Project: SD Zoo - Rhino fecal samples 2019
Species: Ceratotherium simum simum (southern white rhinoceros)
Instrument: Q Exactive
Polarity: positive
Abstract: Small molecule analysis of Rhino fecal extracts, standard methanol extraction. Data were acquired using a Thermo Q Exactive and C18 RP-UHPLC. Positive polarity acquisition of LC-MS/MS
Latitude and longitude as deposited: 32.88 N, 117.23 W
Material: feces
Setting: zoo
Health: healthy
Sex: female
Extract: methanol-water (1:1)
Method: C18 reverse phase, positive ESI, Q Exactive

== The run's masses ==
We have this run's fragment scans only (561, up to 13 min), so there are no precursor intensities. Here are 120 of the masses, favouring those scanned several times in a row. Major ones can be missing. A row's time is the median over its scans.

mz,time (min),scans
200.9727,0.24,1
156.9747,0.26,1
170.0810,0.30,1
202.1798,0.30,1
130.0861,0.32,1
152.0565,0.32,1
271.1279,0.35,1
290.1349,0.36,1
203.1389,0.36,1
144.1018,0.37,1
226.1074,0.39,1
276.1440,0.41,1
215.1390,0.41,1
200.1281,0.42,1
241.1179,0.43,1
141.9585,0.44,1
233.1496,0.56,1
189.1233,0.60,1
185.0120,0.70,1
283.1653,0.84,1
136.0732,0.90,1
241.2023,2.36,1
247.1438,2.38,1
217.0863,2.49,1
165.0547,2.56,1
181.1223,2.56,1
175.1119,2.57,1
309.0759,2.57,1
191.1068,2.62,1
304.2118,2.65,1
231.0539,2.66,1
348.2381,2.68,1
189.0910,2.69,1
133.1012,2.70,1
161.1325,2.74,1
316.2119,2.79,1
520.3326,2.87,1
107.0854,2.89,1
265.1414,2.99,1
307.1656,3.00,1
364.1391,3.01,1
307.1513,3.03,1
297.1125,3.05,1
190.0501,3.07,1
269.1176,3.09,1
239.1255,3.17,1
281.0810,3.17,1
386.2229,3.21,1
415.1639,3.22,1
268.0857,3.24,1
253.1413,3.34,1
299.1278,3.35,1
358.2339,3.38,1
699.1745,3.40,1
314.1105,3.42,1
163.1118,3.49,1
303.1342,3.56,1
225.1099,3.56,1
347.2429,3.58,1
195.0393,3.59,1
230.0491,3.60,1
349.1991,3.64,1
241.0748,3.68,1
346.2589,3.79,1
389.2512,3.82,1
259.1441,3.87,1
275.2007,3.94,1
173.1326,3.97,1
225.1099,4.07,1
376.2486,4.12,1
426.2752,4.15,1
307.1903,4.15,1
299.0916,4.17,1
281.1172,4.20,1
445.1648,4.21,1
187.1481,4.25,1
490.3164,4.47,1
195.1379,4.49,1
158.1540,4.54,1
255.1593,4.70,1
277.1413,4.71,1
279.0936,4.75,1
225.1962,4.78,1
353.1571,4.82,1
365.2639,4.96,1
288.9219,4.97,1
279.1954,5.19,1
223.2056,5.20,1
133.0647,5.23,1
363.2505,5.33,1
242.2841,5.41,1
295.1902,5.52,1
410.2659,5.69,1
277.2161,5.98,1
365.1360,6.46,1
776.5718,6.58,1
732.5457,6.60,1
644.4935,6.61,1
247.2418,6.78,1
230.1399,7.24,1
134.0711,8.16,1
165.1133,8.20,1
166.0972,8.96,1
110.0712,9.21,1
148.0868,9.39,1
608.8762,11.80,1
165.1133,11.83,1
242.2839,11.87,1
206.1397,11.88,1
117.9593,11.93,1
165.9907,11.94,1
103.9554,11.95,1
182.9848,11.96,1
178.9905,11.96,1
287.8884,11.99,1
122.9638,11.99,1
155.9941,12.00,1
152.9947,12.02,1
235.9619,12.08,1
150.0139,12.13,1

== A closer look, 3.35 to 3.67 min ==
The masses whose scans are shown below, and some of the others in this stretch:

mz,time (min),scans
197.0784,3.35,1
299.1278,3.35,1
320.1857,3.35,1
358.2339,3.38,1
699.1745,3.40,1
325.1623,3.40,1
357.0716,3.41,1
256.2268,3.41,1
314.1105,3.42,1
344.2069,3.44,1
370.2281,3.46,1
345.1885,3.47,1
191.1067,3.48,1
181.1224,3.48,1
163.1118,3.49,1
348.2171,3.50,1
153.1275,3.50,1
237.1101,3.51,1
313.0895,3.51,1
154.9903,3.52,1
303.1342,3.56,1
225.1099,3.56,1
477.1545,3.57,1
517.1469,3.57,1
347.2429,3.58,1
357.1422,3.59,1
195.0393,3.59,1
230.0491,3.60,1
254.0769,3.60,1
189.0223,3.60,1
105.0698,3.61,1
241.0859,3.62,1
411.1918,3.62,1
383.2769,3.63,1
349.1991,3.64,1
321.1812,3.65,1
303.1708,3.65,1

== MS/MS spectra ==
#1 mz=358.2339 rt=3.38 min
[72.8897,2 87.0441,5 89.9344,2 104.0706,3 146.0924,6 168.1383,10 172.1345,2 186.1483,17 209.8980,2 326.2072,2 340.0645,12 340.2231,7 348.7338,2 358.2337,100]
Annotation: Ion formula probably C17H32N3O5+. A better scan would help confirm this. Confidence 0.79.
Fragment ions:
- 358.2337 = precursor
- 340.2231 = C17H30N3O4+
- 326.2072 = C16H28N3O4+
- 186.1483 = C10H20NO2+
- 168.1383 = C10H18NO+
- 146.0924 = C5H12N3O2+
- 104.0706 = C4H10NO2+
- 87.0441 = C4H7O2+

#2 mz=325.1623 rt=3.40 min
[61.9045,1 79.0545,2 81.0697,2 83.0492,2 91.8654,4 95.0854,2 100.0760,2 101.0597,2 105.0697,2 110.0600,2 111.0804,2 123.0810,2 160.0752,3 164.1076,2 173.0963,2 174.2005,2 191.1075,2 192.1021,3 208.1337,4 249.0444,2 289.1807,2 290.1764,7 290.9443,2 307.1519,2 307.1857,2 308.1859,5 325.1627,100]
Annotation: Ion formula probably C15H26NaO6+. A better scan would help confirm this.

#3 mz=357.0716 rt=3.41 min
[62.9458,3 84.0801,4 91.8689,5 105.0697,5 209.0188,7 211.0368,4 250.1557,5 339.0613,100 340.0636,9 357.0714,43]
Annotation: Neutral losses: H2O to 339.0613. Formula candidates: C17H13N2O7+, score 0.74. Top candidate: [M+H]+ of C17H12N2O7. If C17H13N2O7+: fragment formulas: 339.0613 C17H11N2O6+, 209.0188 C8H5N2O5+. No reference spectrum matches.

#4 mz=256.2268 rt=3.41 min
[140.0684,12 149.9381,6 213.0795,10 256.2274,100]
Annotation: Ion formula probably C15H30NO2+.

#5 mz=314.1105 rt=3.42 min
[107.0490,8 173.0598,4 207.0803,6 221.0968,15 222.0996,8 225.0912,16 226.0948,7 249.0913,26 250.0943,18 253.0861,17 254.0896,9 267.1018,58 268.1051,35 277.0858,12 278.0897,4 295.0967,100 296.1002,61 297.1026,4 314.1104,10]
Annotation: Ion formula probably C18H17O5+. What was isolated is the M+1 isotope of that ion. Confidence 0.78.

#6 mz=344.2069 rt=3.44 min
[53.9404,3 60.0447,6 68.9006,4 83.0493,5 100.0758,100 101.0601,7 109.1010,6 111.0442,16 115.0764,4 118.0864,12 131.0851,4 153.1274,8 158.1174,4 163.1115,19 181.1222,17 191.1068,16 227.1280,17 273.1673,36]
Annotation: Ion C17H30NO6+, likely [M+H]+ of C17H29NO6; structure open. Confidence 0.71.
Fragment ions:
- 227.1280 = C12H19O4+
- 181.1222 = C11H17O2+
- 163.1115 = C11H15O+
- 158.1174 = C8H16NO2+
- 153.1274 = C10H17O+
- 131.0851 = C10H11+
- 118.0864 = C5H12NO2+
- 111.0442 = C6H7O2+
- 109.1010 = C8H13+
- 101.0601 = C5H9O2+
- 100.0758 = C5H10NO+
- 83.0493 = C5H7O+
- 60.0447 = C2H6NO+

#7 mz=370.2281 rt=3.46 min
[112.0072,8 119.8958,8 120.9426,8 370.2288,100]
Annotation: Ion formula probably C18H34NaO6+. What was isolated is the M+1 isotope of that ion.

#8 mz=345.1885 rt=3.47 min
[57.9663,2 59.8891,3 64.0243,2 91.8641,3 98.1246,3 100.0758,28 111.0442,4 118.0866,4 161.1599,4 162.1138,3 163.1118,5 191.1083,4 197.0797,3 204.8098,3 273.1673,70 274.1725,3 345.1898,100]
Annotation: Ion C15H30NaO7+, likely [M+Na]+ of C15H30O7; structure open. A better scan would help confirm this. Confidence 0.74.
Candidates for C15H30O7 [M+Na]+, with the chance of each:
- CCCCOCCOCCOCCOCCOCCC(=O)O 36%
- CC(O)COC(C)COC(C)COC(C)COCCC(=O)O 4%
- not listed 60%
Fragment ions:
- 345.1898 = precursor
- 273.1673 = C12H26NaO5+
- 163.1118 = C11H15O+
- 111.0442 = C6H7O2+

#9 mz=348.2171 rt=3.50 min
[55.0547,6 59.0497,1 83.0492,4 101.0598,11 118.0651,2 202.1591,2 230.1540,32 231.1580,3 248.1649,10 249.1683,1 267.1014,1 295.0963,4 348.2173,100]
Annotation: Ion formula probably C20H30NO4+. Confidence 0.89.
Candidates for C20H30NO4 [M]+, with the chance of each:
- O=C(O)CCCCCCCC=Cc1cccc[n+]1CCCCC(=O)O (in silico) 13%
- O=C(O)CCCCCCCC=Cc1ccc[n+](CCCCC(=O)O)c1 (in silico) 4%
- not listed 83%
Fragment ions:
- 348.2173 = precursor
- 248.1649 = C15H22NO2+
- 230.1540 = C15H20NO+
- 202.1591 = C14H20N+
- 118.0651 = C8H8N+
- 101.0598 = C5H9O2+
- 83.0492 = C5H7O+
- 55.0547 = C4H7+

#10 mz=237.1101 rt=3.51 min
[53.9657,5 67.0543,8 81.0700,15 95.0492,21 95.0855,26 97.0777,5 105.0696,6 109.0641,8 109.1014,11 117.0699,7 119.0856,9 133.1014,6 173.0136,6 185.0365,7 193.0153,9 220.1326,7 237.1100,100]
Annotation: By mass alone: 109.1014 C8H13+, 105.0696 C8H9+, 95.0855 C7H11+, 95.0492 C6H7O+, 81.0700 C6H9+, 67.0543 C5H7+. No confident formula. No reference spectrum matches.

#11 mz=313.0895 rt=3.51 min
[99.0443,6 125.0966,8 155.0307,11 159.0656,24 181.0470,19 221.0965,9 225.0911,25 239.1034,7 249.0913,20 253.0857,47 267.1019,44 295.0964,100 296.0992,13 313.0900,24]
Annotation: Ion C12H18NaO8+, likely [M+Na]+ of C12H18O8; structure open. Some main peaks are unassigned, so the spectrum may be mixed.

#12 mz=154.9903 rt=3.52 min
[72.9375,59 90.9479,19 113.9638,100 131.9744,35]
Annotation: Reads as inorganic or metal-containing ion. Confidence 0.80.

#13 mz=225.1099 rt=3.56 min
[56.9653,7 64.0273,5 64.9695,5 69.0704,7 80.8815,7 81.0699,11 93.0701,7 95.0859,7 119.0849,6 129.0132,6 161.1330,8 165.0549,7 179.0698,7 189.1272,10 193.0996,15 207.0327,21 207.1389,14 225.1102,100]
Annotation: Ion formula probably C10H18NaO4+. A better scan would help confirm this.

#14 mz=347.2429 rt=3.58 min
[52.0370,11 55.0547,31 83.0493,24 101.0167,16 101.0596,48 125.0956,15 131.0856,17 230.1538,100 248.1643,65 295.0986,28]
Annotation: Ion formula probably C18H35O6+. A better scan would help confirm this.

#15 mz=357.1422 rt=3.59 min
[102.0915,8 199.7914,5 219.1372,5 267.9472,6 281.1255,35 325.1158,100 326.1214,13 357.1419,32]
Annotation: Ion C17H22N2NaO5+, likely [M+Na]+ of C17H22N2O5; structure open. Confidence 0.79.
Fragment ions:
- 357.1419 = precursor
- 325.1158 = C16H18N2NaO4+
- 281.1255 = C15H18N2NaO2+
- 219.1372 = C14H19O2+
- 102.0915 = C5H12NO+

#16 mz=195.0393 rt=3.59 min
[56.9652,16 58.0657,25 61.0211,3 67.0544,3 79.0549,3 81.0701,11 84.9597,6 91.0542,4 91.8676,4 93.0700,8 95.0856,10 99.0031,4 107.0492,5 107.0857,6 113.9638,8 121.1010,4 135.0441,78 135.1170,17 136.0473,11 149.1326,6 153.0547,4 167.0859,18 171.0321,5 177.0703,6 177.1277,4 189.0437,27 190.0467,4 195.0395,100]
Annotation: No confident formula. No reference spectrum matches.

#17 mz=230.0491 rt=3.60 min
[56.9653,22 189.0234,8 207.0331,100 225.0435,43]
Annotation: Reads as siloxane background ion. Confidence 0.95.

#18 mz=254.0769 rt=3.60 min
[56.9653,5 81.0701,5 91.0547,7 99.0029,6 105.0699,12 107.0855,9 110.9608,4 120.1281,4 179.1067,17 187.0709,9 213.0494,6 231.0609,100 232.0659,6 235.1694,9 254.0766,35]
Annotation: By mass alone: 107.0855 C8H11+, 105.0699 C8H9+. No confident formula. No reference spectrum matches.

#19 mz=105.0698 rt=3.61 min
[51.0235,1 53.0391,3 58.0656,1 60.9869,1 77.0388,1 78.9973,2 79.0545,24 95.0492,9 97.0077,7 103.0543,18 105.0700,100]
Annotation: Ion formula C8H9+; adduct and structure open.

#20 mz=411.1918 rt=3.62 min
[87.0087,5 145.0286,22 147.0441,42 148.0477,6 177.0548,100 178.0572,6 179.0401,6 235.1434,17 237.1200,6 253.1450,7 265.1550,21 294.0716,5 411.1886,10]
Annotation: [M+H]+ of C23H26N2O5, probably COc1cc(C=CC(=O)NCCCCNC(=O)C=Cc2ccc(O)cc2)ccc1O. Confidence 0.71.
Candidates for C23H26N2O5 [M+H]+, with the chance of each:
- COc1cc(C=CC(=O)NCCCCNC(=O)C=Cc2ccc(O)cc2)ccc1O 71%
- Coumaroyl feruloylputrescine, COc1cc(C=CC(=O)N(CCCCN)C(=O)C=Cc2ccc(O)cc2)ccc1O 4%
- not listed 25%
Fragment ions:
- 411.1886 = precursor
- 265.1550 = C14H21N2O3+
- 235.1434 = C13H19N2O2+
- 177.0548 = C10H9O3+ feruloyl acylium
- 147.0441 = C9H7O2+ coumaroyl acylium
- 145.0286 = C9H5O2+
- 87.0087 = C3H3O3+

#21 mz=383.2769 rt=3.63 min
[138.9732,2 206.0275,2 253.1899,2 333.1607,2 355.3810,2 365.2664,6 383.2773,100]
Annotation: Ion formula probably C20H40NaO5+. A better scan would help confirm this.

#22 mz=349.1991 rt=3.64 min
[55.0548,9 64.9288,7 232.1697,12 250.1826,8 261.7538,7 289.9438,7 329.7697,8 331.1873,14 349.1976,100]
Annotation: Ion formula probably C18H30NaO5+. This ion alone may not settle the call.

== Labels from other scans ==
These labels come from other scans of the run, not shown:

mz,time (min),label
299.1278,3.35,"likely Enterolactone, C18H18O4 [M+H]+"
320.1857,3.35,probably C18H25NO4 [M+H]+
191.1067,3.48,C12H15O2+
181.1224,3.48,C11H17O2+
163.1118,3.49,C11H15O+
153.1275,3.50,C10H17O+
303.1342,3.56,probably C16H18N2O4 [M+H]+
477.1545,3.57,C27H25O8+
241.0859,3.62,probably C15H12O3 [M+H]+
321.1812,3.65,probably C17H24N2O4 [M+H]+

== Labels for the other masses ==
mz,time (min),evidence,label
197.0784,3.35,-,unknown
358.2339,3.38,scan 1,tentatively C17H32N3O5+
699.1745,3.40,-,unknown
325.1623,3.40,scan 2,tentatively C15H26NaO6+
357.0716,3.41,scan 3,unknown
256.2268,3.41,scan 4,tentatively C15H30NO2+
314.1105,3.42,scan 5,perhaps an isotope peak of C18H17O5+
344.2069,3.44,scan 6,probably C17H29NO6 [M+H]+
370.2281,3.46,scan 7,perhaps an isotope peak of C18H34NaO6+
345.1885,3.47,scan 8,probably C15H30O7 [M+Na]+
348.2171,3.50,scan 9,tentatively C20H30NO4+
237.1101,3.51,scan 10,unknown
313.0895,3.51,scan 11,probably C12H18O8 [M+Na]+ (the spectrum may be mixed)
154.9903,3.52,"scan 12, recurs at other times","probably an inorganic or metal-containing ion (perhaps background, or a peak's tail)"
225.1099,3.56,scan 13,tentatively C10H18NaO4+
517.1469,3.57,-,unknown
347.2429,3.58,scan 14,tentatively C18H35O6+
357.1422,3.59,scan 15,probably C17H22N2O5 [M+Na]+
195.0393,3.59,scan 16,unknown
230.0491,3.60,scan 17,probably a siloxane background ion
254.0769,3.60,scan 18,unknown
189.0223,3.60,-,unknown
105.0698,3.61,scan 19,probably C8H9+
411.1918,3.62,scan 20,"likely COc1cc(C=CC(=O)NCCCCNC(=O)C=Cc2ccc(O)cc2)ccc1O, C23H26N2O5 [M+H]+"
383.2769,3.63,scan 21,tentatively C20H40NaO5+
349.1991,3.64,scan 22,tentatively C18H30NaO5+
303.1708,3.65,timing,probably [M+H-H2O]+ of the molecule that gives 321.1812 (C17H24N2O4)

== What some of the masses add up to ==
- At 3.65 min, 2 masses probably come from one molecule, C17H24N2O4: 321.1812 [M+H]+ and 303.1708 [M+H-H2O]+.